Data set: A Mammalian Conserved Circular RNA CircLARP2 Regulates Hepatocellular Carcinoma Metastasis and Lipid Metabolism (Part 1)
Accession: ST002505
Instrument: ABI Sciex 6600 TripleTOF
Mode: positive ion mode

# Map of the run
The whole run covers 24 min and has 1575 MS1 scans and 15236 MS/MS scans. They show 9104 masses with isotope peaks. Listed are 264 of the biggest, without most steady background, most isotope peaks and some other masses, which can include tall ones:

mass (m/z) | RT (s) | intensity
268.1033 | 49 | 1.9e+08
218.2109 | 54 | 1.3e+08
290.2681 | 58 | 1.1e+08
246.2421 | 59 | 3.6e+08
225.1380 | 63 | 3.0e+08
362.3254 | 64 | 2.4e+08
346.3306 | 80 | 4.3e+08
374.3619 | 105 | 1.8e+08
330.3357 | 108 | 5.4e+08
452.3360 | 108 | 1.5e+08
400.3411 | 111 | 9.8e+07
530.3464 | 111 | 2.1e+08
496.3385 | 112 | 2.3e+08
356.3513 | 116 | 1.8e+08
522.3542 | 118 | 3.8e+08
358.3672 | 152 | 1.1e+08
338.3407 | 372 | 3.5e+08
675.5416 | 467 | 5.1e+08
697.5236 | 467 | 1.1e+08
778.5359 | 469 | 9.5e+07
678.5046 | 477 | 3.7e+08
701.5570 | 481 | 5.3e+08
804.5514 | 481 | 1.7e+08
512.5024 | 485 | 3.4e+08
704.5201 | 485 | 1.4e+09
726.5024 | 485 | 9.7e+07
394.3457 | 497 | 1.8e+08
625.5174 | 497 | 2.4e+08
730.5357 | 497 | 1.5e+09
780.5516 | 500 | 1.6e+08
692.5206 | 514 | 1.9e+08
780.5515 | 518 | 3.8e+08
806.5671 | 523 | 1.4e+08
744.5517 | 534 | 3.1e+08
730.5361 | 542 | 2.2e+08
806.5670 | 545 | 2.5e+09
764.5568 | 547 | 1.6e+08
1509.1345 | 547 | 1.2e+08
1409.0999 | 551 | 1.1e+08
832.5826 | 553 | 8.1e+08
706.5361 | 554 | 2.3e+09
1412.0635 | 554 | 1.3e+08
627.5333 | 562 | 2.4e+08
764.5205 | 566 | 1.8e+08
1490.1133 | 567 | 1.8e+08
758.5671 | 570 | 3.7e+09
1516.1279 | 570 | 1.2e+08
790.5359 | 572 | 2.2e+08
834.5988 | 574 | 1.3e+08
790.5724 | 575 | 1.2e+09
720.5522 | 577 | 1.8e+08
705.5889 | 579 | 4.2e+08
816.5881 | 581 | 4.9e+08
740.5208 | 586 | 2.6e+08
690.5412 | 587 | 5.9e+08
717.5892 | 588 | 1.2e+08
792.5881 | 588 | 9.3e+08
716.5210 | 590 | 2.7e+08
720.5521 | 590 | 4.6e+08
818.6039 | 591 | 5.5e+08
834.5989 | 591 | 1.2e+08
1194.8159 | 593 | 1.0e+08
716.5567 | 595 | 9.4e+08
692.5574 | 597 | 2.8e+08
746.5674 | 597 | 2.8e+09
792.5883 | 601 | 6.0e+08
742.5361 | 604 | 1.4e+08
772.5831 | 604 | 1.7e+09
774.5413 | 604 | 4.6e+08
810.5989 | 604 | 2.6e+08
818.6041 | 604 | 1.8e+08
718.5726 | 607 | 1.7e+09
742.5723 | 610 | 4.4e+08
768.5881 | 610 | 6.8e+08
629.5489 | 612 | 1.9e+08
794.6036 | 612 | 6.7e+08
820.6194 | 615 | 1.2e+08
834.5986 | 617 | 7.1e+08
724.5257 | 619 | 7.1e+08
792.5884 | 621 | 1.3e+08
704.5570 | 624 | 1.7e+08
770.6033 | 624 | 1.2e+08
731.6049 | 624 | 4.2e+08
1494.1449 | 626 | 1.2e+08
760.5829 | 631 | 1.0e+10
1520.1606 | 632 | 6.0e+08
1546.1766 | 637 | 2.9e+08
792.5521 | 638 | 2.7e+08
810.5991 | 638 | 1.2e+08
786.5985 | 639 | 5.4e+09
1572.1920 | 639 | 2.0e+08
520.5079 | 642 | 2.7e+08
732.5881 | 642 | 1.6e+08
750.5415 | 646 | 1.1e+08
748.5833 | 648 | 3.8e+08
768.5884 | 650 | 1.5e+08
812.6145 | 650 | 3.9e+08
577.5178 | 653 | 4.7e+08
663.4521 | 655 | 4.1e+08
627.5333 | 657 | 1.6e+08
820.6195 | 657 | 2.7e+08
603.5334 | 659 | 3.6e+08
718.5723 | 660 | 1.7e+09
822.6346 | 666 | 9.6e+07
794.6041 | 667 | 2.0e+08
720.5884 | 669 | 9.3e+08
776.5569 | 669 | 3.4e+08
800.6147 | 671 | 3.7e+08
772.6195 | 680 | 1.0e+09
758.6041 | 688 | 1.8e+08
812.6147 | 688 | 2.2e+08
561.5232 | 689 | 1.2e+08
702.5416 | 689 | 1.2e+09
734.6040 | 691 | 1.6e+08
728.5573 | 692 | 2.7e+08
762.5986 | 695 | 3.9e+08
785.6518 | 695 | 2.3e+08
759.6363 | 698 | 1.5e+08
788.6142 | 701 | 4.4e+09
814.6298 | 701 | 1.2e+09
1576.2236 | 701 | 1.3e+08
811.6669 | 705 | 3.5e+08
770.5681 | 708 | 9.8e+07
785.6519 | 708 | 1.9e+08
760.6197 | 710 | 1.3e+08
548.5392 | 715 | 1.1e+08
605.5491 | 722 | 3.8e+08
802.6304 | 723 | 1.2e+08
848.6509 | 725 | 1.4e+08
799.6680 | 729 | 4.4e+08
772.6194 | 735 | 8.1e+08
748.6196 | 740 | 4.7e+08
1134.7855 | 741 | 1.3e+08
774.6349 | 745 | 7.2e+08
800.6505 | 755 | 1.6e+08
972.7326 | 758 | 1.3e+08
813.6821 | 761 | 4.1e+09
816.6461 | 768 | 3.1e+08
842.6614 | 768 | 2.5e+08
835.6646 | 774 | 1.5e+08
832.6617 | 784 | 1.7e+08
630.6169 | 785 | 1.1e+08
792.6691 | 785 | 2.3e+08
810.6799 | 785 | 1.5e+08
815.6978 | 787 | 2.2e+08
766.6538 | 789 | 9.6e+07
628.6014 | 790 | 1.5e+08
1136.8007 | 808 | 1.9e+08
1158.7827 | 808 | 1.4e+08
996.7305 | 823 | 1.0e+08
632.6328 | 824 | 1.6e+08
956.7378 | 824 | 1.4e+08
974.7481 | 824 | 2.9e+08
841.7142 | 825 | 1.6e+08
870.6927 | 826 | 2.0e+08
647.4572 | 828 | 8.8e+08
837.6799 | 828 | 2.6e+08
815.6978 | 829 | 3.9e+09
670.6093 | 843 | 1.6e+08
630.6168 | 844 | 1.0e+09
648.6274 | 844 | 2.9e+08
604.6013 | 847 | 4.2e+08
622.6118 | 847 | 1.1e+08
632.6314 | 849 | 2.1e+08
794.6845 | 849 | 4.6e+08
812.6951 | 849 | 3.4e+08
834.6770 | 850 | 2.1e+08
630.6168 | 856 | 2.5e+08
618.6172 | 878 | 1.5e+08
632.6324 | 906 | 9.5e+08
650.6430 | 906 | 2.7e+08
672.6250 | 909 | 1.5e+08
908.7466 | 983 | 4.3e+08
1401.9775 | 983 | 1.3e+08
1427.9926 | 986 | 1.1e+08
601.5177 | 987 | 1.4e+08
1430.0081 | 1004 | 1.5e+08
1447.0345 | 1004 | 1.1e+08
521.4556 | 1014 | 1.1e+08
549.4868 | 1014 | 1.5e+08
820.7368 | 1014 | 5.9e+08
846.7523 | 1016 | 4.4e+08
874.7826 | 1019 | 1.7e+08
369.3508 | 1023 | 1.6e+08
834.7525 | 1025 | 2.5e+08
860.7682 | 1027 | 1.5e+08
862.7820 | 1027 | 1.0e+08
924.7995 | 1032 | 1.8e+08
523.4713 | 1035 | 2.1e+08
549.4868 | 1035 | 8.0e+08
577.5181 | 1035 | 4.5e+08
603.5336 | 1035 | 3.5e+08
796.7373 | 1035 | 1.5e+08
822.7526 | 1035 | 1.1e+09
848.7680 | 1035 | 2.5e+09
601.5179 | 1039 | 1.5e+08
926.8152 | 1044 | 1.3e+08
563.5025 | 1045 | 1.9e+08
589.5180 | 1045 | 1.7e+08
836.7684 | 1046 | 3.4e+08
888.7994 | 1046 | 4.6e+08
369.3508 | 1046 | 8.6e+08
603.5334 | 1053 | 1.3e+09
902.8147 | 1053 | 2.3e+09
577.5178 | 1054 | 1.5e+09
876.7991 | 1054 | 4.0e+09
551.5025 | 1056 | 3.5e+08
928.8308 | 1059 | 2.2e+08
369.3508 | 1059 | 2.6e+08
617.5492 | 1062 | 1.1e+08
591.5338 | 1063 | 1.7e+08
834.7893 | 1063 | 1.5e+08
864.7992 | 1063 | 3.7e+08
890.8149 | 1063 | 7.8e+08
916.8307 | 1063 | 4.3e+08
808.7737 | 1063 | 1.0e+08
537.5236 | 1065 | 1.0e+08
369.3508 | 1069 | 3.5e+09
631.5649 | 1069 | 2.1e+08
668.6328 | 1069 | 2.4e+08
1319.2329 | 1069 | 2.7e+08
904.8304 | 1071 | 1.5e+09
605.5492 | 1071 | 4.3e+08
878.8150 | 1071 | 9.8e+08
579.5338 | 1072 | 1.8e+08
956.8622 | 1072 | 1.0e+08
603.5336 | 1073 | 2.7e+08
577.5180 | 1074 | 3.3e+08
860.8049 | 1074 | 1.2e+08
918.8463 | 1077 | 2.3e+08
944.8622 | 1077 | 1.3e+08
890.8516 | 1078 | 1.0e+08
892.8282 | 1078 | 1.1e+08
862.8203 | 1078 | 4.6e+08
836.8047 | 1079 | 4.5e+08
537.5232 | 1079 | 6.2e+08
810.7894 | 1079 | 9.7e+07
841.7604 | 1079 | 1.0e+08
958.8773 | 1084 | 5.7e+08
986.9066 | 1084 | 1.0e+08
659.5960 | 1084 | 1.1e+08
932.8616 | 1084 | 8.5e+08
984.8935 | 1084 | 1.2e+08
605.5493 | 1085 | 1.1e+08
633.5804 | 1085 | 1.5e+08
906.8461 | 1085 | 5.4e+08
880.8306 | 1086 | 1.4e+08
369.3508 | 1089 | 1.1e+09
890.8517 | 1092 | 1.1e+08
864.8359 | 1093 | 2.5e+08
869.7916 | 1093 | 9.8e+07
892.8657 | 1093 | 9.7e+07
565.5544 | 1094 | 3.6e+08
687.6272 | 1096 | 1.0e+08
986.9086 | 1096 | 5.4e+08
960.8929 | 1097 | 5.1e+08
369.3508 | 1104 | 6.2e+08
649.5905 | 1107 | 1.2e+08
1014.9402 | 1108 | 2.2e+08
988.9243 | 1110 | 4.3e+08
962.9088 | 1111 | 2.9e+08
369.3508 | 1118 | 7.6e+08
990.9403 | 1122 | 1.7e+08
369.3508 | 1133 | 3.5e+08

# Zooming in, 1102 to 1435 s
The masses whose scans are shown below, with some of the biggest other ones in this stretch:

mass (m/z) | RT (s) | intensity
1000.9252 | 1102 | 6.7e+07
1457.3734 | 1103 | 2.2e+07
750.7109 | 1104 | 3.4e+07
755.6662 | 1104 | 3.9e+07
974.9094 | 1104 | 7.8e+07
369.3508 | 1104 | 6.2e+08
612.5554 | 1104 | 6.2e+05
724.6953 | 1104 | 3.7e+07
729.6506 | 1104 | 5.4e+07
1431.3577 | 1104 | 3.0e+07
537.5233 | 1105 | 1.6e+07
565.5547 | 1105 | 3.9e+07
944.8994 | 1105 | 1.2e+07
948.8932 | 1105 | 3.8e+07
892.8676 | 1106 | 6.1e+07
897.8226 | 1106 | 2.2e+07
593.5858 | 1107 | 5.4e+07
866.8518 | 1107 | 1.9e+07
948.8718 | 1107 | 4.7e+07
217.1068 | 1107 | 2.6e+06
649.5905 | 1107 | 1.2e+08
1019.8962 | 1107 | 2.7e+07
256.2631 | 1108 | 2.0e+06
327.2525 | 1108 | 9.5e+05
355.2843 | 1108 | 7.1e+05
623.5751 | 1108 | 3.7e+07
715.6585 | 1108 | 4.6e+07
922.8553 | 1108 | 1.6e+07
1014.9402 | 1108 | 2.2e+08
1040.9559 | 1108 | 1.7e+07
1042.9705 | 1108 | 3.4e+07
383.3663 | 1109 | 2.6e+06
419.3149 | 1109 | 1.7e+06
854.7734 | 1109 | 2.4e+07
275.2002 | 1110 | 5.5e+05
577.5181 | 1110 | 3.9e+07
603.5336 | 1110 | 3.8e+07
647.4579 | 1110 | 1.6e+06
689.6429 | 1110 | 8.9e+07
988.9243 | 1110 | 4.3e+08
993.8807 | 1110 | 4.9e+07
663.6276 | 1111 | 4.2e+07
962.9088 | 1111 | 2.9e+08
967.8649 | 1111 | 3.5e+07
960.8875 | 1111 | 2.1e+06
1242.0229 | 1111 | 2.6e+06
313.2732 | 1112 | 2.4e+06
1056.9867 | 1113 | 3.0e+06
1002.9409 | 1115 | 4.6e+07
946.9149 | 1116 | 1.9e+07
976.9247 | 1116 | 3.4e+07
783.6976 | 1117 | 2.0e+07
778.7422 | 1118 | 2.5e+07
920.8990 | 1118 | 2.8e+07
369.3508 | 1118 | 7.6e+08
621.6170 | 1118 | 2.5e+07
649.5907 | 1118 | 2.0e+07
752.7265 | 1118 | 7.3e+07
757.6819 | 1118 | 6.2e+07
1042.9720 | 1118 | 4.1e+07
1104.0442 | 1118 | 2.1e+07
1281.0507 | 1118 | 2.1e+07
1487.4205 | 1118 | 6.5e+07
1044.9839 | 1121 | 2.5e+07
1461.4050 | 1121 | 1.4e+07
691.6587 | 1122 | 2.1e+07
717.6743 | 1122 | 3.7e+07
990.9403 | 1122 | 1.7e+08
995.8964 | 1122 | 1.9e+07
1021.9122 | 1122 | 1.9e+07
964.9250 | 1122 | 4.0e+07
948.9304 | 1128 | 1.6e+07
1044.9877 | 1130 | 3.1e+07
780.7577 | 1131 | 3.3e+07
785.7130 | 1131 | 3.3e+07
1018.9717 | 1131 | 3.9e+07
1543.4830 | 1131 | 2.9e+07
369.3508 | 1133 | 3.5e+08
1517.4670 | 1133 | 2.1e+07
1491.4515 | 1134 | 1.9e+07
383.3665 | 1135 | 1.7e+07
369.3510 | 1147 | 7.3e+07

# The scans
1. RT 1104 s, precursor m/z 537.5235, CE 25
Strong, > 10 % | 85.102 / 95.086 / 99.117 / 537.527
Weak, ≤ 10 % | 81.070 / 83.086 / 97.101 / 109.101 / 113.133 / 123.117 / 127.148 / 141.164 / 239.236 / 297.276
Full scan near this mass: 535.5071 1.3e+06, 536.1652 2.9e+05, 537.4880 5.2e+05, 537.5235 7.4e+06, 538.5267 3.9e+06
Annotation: Ranked ion formulas (unconfirmed): C35H69O3+ 0.87. The first would be C35H68O3 as [M+H]+. If C35H69O3+: assigned ions: 239.236 C16H31O+, 141.164 C10H21+, 127.148 C9H19+, 123.117 C9H15+, 113.133 C8H17+, 109.101 C8H13+, 99.117 C7H15+, 97.101 C7H13+, 95.086 C7H11+, 85.102 C6H13+, 83.086 C6H11+, 81.070 C6H9+.

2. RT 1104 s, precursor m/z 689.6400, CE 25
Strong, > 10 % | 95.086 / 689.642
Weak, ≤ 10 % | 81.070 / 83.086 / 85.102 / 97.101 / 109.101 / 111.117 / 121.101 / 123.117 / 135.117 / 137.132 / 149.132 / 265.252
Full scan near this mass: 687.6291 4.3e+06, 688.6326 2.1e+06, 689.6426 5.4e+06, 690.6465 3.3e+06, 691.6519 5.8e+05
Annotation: C45H85O4+; most likely C45H86O5 as [M+H-H2O]+. No structure assigned.
Peak formulas, by exact mass:
m/z 689.642 C45H85O4+ (precursor)
m/z 265.252 C18H33O+
m/z 149.132 C11H17+
m/z 137.132 C10H17+
m/z 135.117 C10H15+
m/z 123.117 C9H15+
m/z 121.101 C9H13+
m/z 111.117 C8H15+
m/z 109.101 C8H13+
m/z 97.101 C7H13+
m/z 95.086 C7H11+
m/z 85.102 C6H13+
m/z 83.086 C6H11+
m/z 81.070 C6H9+

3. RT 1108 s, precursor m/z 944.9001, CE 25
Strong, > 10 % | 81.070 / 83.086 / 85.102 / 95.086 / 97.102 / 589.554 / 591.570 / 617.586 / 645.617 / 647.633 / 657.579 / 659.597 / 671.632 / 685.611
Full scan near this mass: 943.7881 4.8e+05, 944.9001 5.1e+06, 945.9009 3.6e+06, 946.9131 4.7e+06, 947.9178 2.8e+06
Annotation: Tentative composition C61H118NO5+.
Peak formulas, by exact mass:
m/z 659.597 C43H79O4+
m/z 647.633 C43H83O3+
m/z 645.617 C43H81O3+
m/z 617.586 C41H77O3+
m/z 591.570 C39H75O3+
m/z 97.102 C7H13+
m/z 95.086 C7H11+
m/z 85.102 C6H13+
m/z 83.086 C6H11+
m/z 81.070 C6H9+

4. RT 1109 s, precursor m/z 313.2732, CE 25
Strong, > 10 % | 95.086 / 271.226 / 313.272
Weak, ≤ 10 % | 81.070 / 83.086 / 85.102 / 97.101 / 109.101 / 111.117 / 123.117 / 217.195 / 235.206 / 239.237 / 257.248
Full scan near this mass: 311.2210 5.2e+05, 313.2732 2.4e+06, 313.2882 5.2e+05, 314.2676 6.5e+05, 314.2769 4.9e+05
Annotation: Composition C19H37O3+; not identified further. Possibly formed in the source.
Peak formulas, by exact mass:
m/z 313.272 C19H37O3+ (precursor)
m/z 257.248 C16H33O2+ (loss of C3H4O)
m/z 239.237 C16H31O+ (loss of C3H6O2)
m/z 235.206 C16H27O+
m/z 217.195 C16H25+
m/z 123.117 C9H15+ (loss of C10H22O3)
m/z 111.117 C8H15+
m/z 109.101 C8H13+
m/z 97.101 C7H13+
m/z 95.086 C7H11+
m/z 85.102 C6H13+
m/z 83.086 C6H11+
m/z 81.070 C6H9+

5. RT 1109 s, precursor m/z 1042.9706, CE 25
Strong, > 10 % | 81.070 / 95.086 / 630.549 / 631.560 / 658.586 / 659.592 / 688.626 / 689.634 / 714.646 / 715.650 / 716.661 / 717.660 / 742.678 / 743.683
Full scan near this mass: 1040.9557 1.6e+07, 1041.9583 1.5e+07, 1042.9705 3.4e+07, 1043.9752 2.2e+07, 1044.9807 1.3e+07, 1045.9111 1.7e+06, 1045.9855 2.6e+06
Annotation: Tentative composition C67H128NO6+.

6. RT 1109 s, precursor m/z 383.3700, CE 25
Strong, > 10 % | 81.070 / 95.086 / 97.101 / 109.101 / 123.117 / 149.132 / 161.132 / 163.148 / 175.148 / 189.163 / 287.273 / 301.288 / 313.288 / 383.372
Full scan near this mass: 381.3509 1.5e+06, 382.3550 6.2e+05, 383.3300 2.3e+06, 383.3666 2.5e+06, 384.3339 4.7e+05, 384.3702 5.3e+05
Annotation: Low-mass fragments fit 161.132 C12H17+, 149.132 C11H17+, 123.117 C9H15+, 109.101 C8H13+, 97.101 C7H13+, 95.086 C7H11+, 81.070 C6H9+.

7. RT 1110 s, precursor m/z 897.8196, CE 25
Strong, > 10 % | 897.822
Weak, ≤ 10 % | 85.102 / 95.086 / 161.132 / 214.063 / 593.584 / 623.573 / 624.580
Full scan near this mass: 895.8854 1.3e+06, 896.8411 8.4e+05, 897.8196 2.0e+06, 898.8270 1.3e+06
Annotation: Tentative composition C57H110NaO5+. A better scan would help confirm this.

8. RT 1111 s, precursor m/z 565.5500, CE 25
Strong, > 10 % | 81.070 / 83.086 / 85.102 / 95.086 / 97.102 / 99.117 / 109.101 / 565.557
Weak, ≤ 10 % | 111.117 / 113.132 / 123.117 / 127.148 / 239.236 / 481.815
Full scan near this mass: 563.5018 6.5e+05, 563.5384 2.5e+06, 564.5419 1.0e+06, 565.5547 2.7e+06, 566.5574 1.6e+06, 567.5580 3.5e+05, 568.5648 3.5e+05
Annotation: Low-mass fragments fit 127.148 C9H19+, 123.117 C9H15+, 113.132 C8H17+, 111.117 C8H15+, 109.101 C8H13+, 99.117 C7H15+, 97.102 C7H13+, 95.086 C7H11+, 85.102 C6H13+, 83.086 C6H11+, 81.070 C6H9+.

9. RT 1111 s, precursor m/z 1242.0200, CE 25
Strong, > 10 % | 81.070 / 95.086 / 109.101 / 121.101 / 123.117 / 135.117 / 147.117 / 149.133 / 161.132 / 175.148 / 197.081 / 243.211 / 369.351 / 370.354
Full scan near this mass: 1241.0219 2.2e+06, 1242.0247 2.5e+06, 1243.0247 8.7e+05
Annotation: Low-mass fragments fit 161.132 C12H17+, 149.133 C11H17+, 147.117 C11H15+, 135.117 C10H15+, 123.117 C9H15+, 121.101 C9H13+, 109.101 C8H13+, 95.086 C7H11+, 81.070 C6H9+.

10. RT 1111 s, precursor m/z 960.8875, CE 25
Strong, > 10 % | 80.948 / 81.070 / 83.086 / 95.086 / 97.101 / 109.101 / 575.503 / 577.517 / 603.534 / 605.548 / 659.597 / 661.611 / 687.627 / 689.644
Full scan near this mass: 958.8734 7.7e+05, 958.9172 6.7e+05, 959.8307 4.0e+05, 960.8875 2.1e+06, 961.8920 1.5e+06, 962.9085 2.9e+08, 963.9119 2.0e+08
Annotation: Low-mass fragments fit 109.101 C8H13+, 97.101 C7H13+, 95.086 C7H11+, 83.086 C6H11+, 81.070 C6H9+.

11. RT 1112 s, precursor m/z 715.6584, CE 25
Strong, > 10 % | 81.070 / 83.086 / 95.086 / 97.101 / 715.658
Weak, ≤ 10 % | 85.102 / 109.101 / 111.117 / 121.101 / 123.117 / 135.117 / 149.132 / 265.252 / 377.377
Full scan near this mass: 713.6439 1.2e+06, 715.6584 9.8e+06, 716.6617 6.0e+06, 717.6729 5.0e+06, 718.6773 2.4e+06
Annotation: C47H87O4+; most likely C47H88O5 as [M+H-H2O]+. No structure assigned. Class: Glycerolipids.
Peak formulas, by exact mass:
m/z 715.658 C47H87O4+ (precursor)
m/z 377.377 C26H49O+
m/z 265.252 C18H33O+
m/z 149.132 C11H17+
m/z 135.117 C10H15+
m/z 123.117 C9H15+
m/z 121.101 C9H13+
m/z 111.117 C8H15+
m/z 109.101 C8H13+
m/z 97.101 C7H13+
m/z 95.086 C7H11+
m/z 85.102 C6H13+
m/z 83.086 C6H11+
m/z 81.070 C6H9+

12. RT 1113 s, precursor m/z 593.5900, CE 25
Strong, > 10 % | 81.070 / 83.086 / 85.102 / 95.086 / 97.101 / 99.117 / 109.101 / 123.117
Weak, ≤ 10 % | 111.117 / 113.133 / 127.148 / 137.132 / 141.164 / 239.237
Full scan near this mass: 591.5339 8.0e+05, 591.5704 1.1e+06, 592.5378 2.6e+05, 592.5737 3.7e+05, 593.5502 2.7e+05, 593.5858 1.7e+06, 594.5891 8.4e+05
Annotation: Low-mass fragments fit 141.164 C10H21+, 123.117 C9H15+, 113.133 C8H17+, 111.117 C8H15+, 109.101 C8H13+, 99.117 C7H15+, 97.101 C7H13+, 95.086 C7H11+, 85.102 C6H13+, 83.086 C6H11+, 81.070 C6H9+.

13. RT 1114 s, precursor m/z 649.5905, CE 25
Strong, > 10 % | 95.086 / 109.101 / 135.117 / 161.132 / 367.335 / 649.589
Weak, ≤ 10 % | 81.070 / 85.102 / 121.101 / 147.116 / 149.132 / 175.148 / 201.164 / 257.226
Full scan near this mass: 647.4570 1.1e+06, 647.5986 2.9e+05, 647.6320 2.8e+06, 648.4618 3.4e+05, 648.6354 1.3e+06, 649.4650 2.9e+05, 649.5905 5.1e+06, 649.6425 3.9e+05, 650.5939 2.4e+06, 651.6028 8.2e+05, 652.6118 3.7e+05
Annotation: C45H77O2+; most likely C45H76O2 as [M+H]+. No structure assigned.
Peak formulas, by exact mass:
m/z 649.589 C45H77O2+ (precursor)
m/z 257.226 C19H29+
m/z 201.164 C15H21+
m/z 175.148 C13H19+
m/z 161.132 C12H17+
m/z 149.132 C11H17+
m/z 147.116 C11H15+
m/z 135.117 C10H15+
m/z 121.101 C9H13+
m/z 109.101 C8H13+
m/z 95.086 C7H11+
m/z 85.102 C6H13+
m/z 81.070 C6H9+

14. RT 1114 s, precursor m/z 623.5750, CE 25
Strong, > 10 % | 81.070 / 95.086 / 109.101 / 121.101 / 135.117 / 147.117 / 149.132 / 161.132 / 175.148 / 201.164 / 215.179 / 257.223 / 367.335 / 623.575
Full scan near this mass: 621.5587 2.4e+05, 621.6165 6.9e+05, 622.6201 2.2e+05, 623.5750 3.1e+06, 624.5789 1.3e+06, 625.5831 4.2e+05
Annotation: Tentative composition C43H75O2+.
Peak formulas, by exact mass:
m/z 623.575 C43H75O2+ (precursor)
m/z 367.335 C27H43+
m/z 215.179 C16H23+
m/z 201.164 C15H21+
m/z 175.148 C13H19+
m/z 161.132 C12H17+
m/z 149.132 C11H17+
m/z 147.117 C11H15+
m/z 135.117 C10H15+
m/z 121.101 C9H13+
m/z 109.101 C8H13+
m/z 95.086 C7H11+
m/z 81.070 C6H9+

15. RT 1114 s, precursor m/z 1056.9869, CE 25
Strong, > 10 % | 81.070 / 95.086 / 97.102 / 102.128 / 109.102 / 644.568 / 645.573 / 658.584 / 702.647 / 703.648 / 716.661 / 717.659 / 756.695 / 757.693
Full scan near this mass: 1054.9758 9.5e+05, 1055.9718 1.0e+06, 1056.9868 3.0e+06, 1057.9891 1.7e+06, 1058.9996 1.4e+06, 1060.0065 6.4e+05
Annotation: Tentative composition C68H130NO6+.
Peak formulas, by exact mass:
m/z 757.693 C49H91NO4+•
m/z 703.648 C45H85NO4+•
m/z 109.102 C8H13+
m/z 97.102 C7H13+
m/z 95.086 C7H11+
m/z 81.070 C6H9+

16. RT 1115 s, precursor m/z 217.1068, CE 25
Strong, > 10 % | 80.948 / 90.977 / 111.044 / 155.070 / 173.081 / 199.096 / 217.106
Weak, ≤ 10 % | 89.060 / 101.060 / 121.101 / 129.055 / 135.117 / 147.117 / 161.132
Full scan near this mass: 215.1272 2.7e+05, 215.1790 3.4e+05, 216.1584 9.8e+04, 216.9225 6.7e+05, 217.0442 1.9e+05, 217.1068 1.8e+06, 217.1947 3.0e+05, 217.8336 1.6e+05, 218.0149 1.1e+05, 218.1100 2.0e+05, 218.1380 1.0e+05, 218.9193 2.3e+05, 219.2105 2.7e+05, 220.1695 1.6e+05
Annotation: C10H17O5+; most likely C10H16O5 as [M+H]+. No structure assigned.
Peak formulas, by exact mass:
m/z 217.106 C10H17O5+ (precursor)
m/z 199.096 C10H15O4+ (loss of H2O)
m/z 173.081 C8H13O4+ (loss of C2H4O)
m/z 155.070 C8H11O3+ (loss of C2H6O2)
m/z 129.055 C6H9O3+ (loss of C4H8O2)
m/z 121.101 C9H13+ (loss of CH4O5)
m/z 111.044 C6H7O2+ (loss of C4H10O3)
m/z 101.060 C5H9O2+ (loss of C5H8O3)
m/z 89.060 C4H9O2+ (loss of C6H8O3)
Possible structures (probability):
Lactone G (AA-DEG), O=C1CCCCC(=O)OCCOCCO1 as [M+H]+, p=29%
bis(2-hydroxyethyl) hexanedioate, O=C(CCCCC(=O)OCCO)OCCO as [M+H-H2O]+, p=5%
other, p=66%

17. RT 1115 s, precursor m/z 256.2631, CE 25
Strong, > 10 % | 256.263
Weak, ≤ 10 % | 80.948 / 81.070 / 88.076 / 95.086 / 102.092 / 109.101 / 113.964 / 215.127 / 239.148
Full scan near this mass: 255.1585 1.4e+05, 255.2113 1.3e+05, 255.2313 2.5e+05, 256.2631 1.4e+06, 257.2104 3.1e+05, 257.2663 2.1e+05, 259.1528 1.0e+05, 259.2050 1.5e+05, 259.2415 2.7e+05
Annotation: C16H34NO+; most likely C16H33NO as [M+H]+. No structure assigned.
Peak formulas, by exact mass:
m/z 256.263 C16H34NO+ (precursor)
m/z 109.101 C8H13+
m/z 102.092 C5H12NO+ (loss of C11H22)
m/z 95.086 C7H11+
m/z 88.076 C4H10NO+ (loss of C12H24)
m/z 81.070 C6H9+

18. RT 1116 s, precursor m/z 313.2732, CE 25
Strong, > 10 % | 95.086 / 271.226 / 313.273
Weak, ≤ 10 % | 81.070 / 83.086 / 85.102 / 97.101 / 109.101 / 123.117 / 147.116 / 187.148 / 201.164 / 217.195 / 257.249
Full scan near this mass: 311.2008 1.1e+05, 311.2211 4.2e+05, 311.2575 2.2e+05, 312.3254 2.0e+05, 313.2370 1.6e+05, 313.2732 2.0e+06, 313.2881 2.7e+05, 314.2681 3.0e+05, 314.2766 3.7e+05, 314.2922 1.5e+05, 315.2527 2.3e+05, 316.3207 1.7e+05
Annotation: Composition C19H37O3+; not identified further.
Peak formulas, by exact mass:
m/z 313.273 C19H37O3+ (precursor)
m/z 217.195 C16H25+
m/z 147.116 C11H15+
m/z 123.117 C9H15+ (loss of C10H22O3)
m/z 109.101 C8H13+
m/z 97.101 C7H13+
m/z 95.086 C7H11+
m/z 85.102 C6H13+
m/z 83.086 C6H11+
m/z 81.070 C6H9+

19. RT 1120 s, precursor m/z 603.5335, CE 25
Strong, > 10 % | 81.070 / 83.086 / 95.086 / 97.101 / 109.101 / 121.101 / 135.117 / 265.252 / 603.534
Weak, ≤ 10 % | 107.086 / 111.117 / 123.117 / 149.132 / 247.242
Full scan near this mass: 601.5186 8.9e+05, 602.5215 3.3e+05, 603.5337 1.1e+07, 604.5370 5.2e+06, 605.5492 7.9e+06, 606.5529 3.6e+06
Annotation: Composition C39H71O4+; not identified further. Class: Glycerolipids.
Peak formulas, by exact mass:
m/z 603.534 C39H71O4+ (precursor)
m/z 265.252 C18H33O+
m/z 247.242 C18H31+
m/z 149.132 C11H17+
m/z 135.117 C10H15+
m/z 123.117 C9H15+
m/z 121.101 C9H13+
m/z 111.117 C8H15+
m/z 109.101 C8H13+
m/z 107.086 C8H11+
m/z 97.101 C7H13+
m/z 95.086 C7H11+
m/z 83.086 C6H11+
m/z 81.070 C6H9+

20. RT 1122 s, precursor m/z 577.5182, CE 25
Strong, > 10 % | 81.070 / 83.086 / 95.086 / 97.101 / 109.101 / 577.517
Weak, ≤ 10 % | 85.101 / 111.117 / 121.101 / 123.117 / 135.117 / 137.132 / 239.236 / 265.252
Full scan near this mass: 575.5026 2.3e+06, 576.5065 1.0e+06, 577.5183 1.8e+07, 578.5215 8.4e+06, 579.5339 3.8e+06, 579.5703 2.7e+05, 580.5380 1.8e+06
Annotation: Composition C37H69O4+; not identified further. Class: Glycerolipids.
Peak formulas, by exact mass:
m/z 577.517 C37H69O4+ (precursor)
m/z 265.252 C18H33O+
m/z 239.236 C16H31O+
m/z 137.132 C10H17+
m/z 135.117 C10H15+
m/z 123.117 C9H15+
m/z 121.101 C9H13+
m/z 111.117 C8H15+
m/z 109.101 C8H13+
m/z 97.101 C7H13+
m/z 95.086 C7H11+
m/z 85.101 C6H13+
m/z 83.086 C6H11+
m/z 81.070 C6H9+

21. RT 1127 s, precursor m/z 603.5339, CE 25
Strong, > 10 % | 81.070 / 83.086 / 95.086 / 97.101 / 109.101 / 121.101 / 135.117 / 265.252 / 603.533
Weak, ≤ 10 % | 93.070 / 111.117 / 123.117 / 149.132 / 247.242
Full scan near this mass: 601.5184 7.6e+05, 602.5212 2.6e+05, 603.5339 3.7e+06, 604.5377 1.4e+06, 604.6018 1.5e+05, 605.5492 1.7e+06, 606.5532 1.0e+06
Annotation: Composition C39H71O4+; not identified further. Class: Glycerolipids.
Peak formulas, by exact mass:
m/z 603.533 C39H71O4+ (precursor)
m/z 265.252 C18H33O+
m/z 247.242 C18H31+
m/z 149.132 C11H17+
m/z 135.117 C10H15+
m/z 123.117 C9H15+
m/z 121.101 C9H13+
m/z 111.117 C8H15+
m/z 109.101 C8H13+
m/z 97.101 C7H13+
m/z 95.086 C7H11+
m/z 93.070 C7H9+
m/z 83.086 C6H11+
m/z 81.070 C6H9+

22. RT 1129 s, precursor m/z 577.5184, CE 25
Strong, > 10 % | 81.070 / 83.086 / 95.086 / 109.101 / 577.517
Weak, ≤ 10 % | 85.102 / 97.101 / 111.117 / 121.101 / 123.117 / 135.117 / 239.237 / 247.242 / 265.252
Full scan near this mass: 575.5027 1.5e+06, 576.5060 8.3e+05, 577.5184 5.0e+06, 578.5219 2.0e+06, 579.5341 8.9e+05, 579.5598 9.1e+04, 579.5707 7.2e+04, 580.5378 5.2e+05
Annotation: Composition C37H69O4+; not identified further. Class: Glycerolipids.
Peak formulas, by exact mass:
m/z 577.517 C37H69O4+ (precursor)
m/z 265.252 C18H33O+
m/z 247.242 C18H31+
m/z 239.237 C16H31O+
m/z 135.117 C10H15+
m/z 123.117 C9H15+
m/z 121.101 C9H13+
m/z 111.117 C8H15+
m/z 109.101 C8H13+
m/z 97.101 C7H13+
m/z 95.086 C7H11+
m/z 85.102 C6H13+
m/z 83.086 C6H11+
m/z 81.070 C6H9+

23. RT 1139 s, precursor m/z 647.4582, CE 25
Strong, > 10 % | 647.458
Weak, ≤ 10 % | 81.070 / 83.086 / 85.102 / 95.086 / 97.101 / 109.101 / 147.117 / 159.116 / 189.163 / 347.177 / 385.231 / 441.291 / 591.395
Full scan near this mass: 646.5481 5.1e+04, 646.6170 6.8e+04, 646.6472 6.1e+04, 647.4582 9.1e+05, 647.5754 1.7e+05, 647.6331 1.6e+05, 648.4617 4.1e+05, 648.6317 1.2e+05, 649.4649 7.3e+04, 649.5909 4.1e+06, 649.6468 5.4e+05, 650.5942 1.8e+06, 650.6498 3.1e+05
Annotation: C42H64O3P+; most likely C42H63O3P as [M+H]+. No structure assigned.
Peak formulas, by exact mass:
m/z 647.458 C42H64O3P+ (precursor)
m/z 591.395 C38H56O3P+ (loss of C4H8)
m/z 347.177 C20H28O3P+
m/z 189.163 C14H21+
m/z 159.116 C12H15+
m/z 147.117 C11H15+
m/z 109.101 C8H13+
m/z 97.101 C7H13+
m/z 95.086 C7H11+
m/z 85.102 C6H13+
m/z 83.086 C6H11+
m/z 81.070 C6H9+

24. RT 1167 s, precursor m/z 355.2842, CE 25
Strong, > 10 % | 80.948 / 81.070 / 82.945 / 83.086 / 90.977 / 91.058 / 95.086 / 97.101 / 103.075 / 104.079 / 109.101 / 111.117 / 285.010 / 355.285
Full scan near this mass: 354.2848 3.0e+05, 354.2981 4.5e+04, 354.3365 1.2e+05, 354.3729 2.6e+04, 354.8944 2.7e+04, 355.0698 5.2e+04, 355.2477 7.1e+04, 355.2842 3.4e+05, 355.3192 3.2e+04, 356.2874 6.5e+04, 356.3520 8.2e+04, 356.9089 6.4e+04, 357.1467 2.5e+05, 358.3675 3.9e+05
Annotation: Low-mass fragments fit 111.117 C8H15+, 109.101 C8H13+, 103.075 C5H11O2+, 97.101 C7H13+, 95.086 C7H11+, 83.086 C6H11+, 81.070 C6H9+.

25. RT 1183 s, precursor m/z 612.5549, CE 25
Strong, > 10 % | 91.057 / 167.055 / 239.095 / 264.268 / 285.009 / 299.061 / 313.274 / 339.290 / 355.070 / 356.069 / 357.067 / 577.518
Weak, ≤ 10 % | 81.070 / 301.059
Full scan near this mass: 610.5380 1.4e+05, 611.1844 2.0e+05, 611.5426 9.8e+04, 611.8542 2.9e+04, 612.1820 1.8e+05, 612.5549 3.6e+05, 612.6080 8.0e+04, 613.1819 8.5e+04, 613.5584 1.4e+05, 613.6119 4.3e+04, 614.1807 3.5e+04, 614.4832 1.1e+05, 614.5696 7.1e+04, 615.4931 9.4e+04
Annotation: Composition C37H74NO5+; not identified further. Class: Glycerolipids.
Peak formulas, by exact mass:
m/z 577.518 C37H69O4+ (loss of H2O + NH3)
m/z 339.290 C21H39O3+
m/z 313.274 C19H37O3+
m/z 264.268 C18H34N+
m/z 81.070 C6H9+

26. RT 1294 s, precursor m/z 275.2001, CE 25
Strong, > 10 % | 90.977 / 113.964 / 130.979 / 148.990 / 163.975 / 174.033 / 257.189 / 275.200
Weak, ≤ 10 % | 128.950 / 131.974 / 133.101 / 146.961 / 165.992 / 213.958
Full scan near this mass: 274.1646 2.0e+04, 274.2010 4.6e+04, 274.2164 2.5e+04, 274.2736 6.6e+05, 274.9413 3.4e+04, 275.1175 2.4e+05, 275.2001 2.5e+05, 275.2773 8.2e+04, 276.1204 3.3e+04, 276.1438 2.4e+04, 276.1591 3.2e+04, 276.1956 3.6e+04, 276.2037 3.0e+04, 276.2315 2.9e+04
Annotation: Tentative composition C18H27O2+. The spectrum may be mixed.

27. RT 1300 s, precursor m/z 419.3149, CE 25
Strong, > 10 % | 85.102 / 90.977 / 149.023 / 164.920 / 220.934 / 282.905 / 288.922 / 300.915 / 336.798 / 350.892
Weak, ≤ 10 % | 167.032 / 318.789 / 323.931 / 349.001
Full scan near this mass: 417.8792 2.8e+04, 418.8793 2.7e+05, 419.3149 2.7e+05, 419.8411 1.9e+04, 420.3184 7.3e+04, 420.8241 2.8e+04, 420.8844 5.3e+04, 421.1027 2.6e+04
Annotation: Composition C26H43O4+; not identified further. Some main peaks are unassigned, so the spectrum may be mixed. The spectrum may be mixed.

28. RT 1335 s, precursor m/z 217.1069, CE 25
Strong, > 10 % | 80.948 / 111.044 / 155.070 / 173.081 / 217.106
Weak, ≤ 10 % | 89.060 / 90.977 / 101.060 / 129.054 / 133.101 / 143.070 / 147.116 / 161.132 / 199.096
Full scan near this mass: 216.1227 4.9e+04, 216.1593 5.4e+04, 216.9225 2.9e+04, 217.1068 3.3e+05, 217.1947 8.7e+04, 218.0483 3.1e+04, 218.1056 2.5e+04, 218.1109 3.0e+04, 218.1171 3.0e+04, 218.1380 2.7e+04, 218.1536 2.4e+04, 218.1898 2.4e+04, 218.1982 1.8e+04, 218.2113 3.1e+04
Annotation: Composition C10H17O5+; not identified further.
Peak formulas, by exact mass:
m/z 217.106 C10H17O5+ (precursor)
m/z 199.096 C10H15O4+ (loss of H2O)
m/z 173.081 C8H13O4+ (loss of C2H4O)
m/z 155.070 C8H11O3+ (loss of C2H6O2)
m/z 143.070 C7H11O3+ (loss of C3H6O2)
m/z 129.054 C6H9O3+ (loss of C4H8O2)
m/z 111.044 C6H7O2+ (loss of C4H10O3)
m/z 101.060 C5H9O2+ (loss of C5H8O3)
m/z 89.060 C4H9O2+ (loss of C6H8O3)

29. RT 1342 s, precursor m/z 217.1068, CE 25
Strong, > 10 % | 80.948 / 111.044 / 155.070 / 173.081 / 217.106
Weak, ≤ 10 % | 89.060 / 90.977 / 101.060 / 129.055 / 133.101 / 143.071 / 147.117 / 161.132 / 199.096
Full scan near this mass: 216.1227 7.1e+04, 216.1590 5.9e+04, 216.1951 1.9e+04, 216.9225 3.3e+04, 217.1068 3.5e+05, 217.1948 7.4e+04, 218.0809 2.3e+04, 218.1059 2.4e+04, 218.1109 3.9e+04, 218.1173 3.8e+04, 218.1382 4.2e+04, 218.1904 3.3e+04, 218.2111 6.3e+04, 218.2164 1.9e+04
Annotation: Composition C10H17O5+; not identified further.
Peak formulas, by exact mass:
m/z 217.106 C10H17O5+ (precursor)
m/z 173.081 C8H13O4+ (loss of C2H4O)
m/z 155.070 C8H11O3+ (loss of C2H6O2)
m/z 143.071 C7H11O3+ (loss of C3H6O2)
m/z 129.055 C6H9O3+ (loss of C4H8O2)
m/z 111.044 C6H7O2+ (loss of C4H10O3)
m/z 101.060 C5H9O2+ (loss of C5H8O3)
m/z 89.060 C4H9O2+ (loss of C6H8O3)

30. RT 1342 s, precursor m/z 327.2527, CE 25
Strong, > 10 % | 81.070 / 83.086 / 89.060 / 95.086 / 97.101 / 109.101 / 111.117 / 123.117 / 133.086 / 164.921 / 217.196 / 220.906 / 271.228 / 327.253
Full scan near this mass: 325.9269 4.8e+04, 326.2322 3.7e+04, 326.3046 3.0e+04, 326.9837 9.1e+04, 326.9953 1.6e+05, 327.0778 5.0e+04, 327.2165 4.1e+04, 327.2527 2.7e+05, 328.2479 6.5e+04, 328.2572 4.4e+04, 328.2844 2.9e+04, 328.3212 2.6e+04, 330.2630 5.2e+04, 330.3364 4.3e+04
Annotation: Composition C19H35O4+; not identified further.
Peak formulas, by exact mass:
m/z 327.253 C19H35O4+ (precursor)
m/z 271.228 C16H31O3+ (loss of C3H4O)
m/z 217.196 C16H25+
m/z 123.117 C9H15+
m/z 111.117 C8H15+
m/z 109.101 C8H13+
m/z 97.101 C7H13+
m/z 95.086 C7H11+
m/z 83.086 C6H11+
m/z 81.070 C6H9+

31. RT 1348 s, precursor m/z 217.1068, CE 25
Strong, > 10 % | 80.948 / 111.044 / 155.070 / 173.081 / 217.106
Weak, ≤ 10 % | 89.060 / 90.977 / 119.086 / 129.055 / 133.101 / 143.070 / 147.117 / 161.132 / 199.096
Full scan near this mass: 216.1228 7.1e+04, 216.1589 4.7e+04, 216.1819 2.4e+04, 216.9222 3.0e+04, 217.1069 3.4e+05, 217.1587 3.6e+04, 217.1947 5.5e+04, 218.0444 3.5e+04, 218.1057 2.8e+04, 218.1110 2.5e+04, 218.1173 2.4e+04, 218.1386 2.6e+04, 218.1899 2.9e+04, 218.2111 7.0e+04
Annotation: Composition C10H17O5+; not identified further.
Peak formulas, by exact mass:
m/z 217.106 C10H17O5+ (precursor)
m/z 199.096 C10H15O4+ (loss of H2O)
m/z 173.081 C8H13O4+ (loss of C2H4O)
m/z 155.070 C8H11O3+ (loss of C2H6O2)
m/z 143.070 C7H11O3+ (loss of C3H6O2)
m/z 129.055 C6H9O3+ (loss of C4H8O2)
m/z 119.086 C9H11+
m/z 111.044 C6H7O2+ (loss of C4H10O3)
m/z 89.060 C4H9O2+ (loss of C6H8O3)

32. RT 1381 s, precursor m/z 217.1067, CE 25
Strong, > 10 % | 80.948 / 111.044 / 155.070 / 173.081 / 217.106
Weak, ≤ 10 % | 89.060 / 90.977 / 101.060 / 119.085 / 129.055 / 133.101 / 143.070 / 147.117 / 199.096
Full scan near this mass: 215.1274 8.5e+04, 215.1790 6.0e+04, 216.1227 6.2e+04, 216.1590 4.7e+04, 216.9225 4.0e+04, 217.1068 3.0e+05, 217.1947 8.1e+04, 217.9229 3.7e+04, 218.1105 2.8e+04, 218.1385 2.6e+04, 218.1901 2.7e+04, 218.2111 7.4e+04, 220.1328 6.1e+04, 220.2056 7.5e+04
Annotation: Composition C10H17O5+; not identified further.
Peak formulas, by exact mass:
m/z 217.106 C10H17O5+ (precursor)
m/z 173.081 C8H13O4+ (loss of C2H4O)
m/z 155.070 C8H11O3+ (loss of C2H6O2)
m/z 143.070 C7H11O3+ (loss of C3H6O2)
m/z 129.055 C6H9O3+ (loss of C4H8O2)
m/z 119.085 C9H11+
m/z 111.044 C6H7O2+ (loss of C4H10O3)
m/z 101.060 C5H9O2+ (loss of C5H8O3)
m/z 89.060 C4H9O2+ (loss of C6H8O3)

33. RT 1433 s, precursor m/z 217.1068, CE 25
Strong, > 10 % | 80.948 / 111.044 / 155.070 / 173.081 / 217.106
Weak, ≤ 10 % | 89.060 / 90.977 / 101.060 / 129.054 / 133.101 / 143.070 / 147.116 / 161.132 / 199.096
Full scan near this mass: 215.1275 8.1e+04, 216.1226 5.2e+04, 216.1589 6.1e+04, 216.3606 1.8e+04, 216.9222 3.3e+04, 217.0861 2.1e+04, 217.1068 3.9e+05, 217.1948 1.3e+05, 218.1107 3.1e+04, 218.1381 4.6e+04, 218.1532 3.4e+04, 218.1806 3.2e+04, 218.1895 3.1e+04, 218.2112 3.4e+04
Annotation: Composition C10H17O5+; not identified further.
Peak formulas, by exact mass:
m/z 217.106 C10H17O5+ (precursor)
m/z 199.096 C10H15O4+ (loss of H2O)
m/z 173.081 C8H13O4+ (loss of C2H4O)
m/z 155.070 C8H11O3+ (loss of C2H6O2)
m/z 143.070 C7H11O3+ (loss of C3H6O2)
m/z 129.054 C6H9O3+ (loss of C4H8O2)
m/z 111.044 C6H7O2+ (loss of C4H10O3)
m/z 101.060 C5H9O2+ (loss of C5H8O3)
m/z 89.060 C4H9O2+ (loss of C6H8O3)

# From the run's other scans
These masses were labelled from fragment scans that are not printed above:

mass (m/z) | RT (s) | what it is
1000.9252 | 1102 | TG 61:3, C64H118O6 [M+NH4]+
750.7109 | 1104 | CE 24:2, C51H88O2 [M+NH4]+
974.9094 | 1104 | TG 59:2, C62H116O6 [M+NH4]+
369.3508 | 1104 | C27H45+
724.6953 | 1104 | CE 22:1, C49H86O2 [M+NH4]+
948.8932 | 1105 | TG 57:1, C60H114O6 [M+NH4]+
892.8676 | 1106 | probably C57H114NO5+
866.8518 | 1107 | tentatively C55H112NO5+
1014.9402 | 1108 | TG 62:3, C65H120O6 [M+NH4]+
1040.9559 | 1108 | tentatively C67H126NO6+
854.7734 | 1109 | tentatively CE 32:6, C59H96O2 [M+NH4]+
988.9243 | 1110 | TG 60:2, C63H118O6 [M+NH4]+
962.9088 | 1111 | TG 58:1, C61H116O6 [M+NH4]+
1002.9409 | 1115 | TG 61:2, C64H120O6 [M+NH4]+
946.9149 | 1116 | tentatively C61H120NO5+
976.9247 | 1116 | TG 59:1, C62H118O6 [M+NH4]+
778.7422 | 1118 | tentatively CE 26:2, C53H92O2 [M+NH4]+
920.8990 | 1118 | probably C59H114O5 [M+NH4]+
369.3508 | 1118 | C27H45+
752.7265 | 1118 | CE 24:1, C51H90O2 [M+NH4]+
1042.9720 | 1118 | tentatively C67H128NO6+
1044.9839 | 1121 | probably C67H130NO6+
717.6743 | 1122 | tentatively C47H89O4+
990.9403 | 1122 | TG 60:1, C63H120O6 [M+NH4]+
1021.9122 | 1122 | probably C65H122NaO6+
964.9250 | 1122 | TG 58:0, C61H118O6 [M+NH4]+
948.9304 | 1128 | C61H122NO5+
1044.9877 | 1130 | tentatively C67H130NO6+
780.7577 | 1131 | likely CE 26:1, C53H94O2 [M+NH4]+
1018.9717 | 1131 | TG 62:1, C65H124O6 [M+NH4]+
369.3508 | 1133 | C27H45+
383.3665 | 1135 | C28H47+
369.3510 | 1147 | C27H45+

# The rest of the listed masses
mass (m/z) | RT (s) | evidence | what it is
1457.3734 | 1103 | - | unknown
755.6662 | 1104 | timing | probably [M+Na]+ of the molecule that gives 750.7109 (CE 24:2)
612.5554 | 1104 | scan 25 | C37H74NO5+
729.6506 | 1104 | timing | probably [M+Na]+ of the molecule that gives 724.6953 (CE 22:1)
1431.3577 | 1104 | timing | probably [2M+NH4]+ of the molecule that gives 724.6953 (CE 22:1)
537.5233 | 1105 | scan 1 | unknown
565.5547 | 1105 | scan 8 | unknown
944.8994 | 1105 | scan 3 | tentatively C61H118NO5+
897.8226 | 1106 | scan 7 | tentatively C57H110NaO5+
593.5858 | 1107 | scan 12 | unknown
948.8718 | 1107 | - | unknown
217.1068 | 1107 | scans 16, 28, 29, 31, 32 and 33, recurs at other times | probably C10H16O5 [M+H]+ (perhaps background, or a peak's tail)
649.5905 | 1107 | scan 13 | probably C45H76O2 [M+H]+
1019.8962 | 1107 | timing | probably [M+Na]+ of the molecule that gives 1014.9402 (TG 62:3)
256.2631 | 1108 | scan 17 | probably C16H33NO [M+H]+
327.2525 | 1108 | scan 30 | C19H35O4+
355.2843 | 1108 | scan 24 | unknown
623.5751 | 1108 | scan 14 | tentatively C43H75O2+
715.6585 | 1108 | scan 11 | probably C47H88O5 [M+H-H2O]+
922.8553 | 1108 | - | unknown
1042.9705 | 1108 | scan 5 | tentatively C67H128NO6+
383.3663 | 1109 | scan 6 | unknown
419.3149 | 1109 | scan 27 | probably C26H43O4+ (the spectrum may be mixed)
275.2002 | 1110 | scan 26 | tentatively C18H27O2+ (the spectrum may be mixed)
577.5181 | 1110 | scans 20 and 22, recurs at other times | C37H69O4+ (perhaps background, or a peak's tail)
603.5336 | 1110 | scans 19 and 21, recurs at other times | C39H71O4+ (perhaps background, or a peak's tail)
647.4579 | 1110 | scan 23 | probably C42H63O3P [M+H]+
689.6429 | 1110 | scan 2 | probably C45H86O5 [M+H-H2O]+
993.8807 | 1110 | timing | probably [M+Na]+ of the molecule that gives 988.9243 (TG 60:2)
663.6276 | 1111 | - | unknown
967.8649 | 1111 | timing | probably [M+Na]+ of the molecule that gives 962.9088 (TG 58:1)
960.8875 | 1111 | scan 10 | unknown
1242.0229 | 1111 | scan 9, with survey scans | probably an isotope peak of 1241.0198
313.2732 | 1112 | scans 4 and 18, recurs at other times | C19H37O3+ (perhaps background, or a peak's tail)
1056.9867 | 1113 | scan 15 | tentatively C68H130NO6+
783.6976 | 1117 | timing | probably [M+Na]+ of the molecule that gives 778.7422 (tentatively CE 26:2)
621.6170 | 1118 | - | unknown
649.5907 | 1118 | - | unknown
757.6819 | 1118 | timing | probably [M+Na]+ of the molecule that gives 752.7265 (CE 24:1)
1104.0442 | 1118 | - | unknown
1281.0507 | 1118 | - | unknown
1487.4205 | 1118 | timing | probably [2M+NH4]+ of the molecule that gives 752.7265 (CE 24:1)
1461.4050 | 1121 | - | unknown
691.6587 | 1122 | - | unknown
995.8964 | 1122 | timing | probably [M+Na]+ of the molecule that gives 990.9403 (TG 60:1)
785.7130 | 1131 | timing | probably [M+Na]+ of the molecule that gives 780.7577 (likely CE 26:1)
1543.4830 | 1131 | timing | probably [2M+NH4]+ of the molecule that gives 780.7577 (likely CE 26:1)
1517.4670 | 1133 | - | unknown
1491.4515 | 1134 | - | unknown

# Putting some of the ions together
- At 1104 s, 2 masses probably come from one molecule, CE 24:2 (C51H88O2): 750.7109 [M+NH4]+ and 755.6662 [M+Na]+.
- At 1104 s, 3 masses probably come from one molecule, CE 22:1 (C49H86O2): 724.6953 [M+NH4]+, 729.6506 [M+Na]+ and 1431.3577 [2M+NH4]+.
- At 1108 s, 2 masses probably come from one molecule, TG 62:3 (C65H120O6): 1014.9402 [M+NH4]+ and 1019.8962 [M+Na]+.
- At 1110 s, 2 masses probably come from one molecule, TG 60:2 (C63H118O6): 988.9243 [M+NH4]+ and 993.8807 [M+Na]+.
- At 1111 s, 2 masses probably come from one molecule, TG 58:1 (C61H116O6): 962.9088 [M+NH4]+ and 967.8649 [M+Na]+.
- At 1118 s, 2 masses probably come from one molecule, tentatively CE 26:2 (C53H92O2): 778.7422 [M+NH4]+ and 783.6976 [M+Na]+.
- At 1118 s, 3 masses probably come from one molecule, CE 24:1 (C51H90O2): 752.7265 [M+NH4]+, 757.6819 [M+Na]+ and 1487.4205 [2M+NH4]+.
- At 1122 s, 2 masses probably come from one molecule, TG 60:1 (C63H120O6): 990.9403 [M+NH4]+ and 995.8964 [M+Na]+.
- At 1131 s, 3 masses probably come from one molecule, likely CE 26:1 (C53H94O2): 780.7577 [M+NH4]+, 785.7130 [M+Na]+ and 1543.4830 [2M+NH4]+.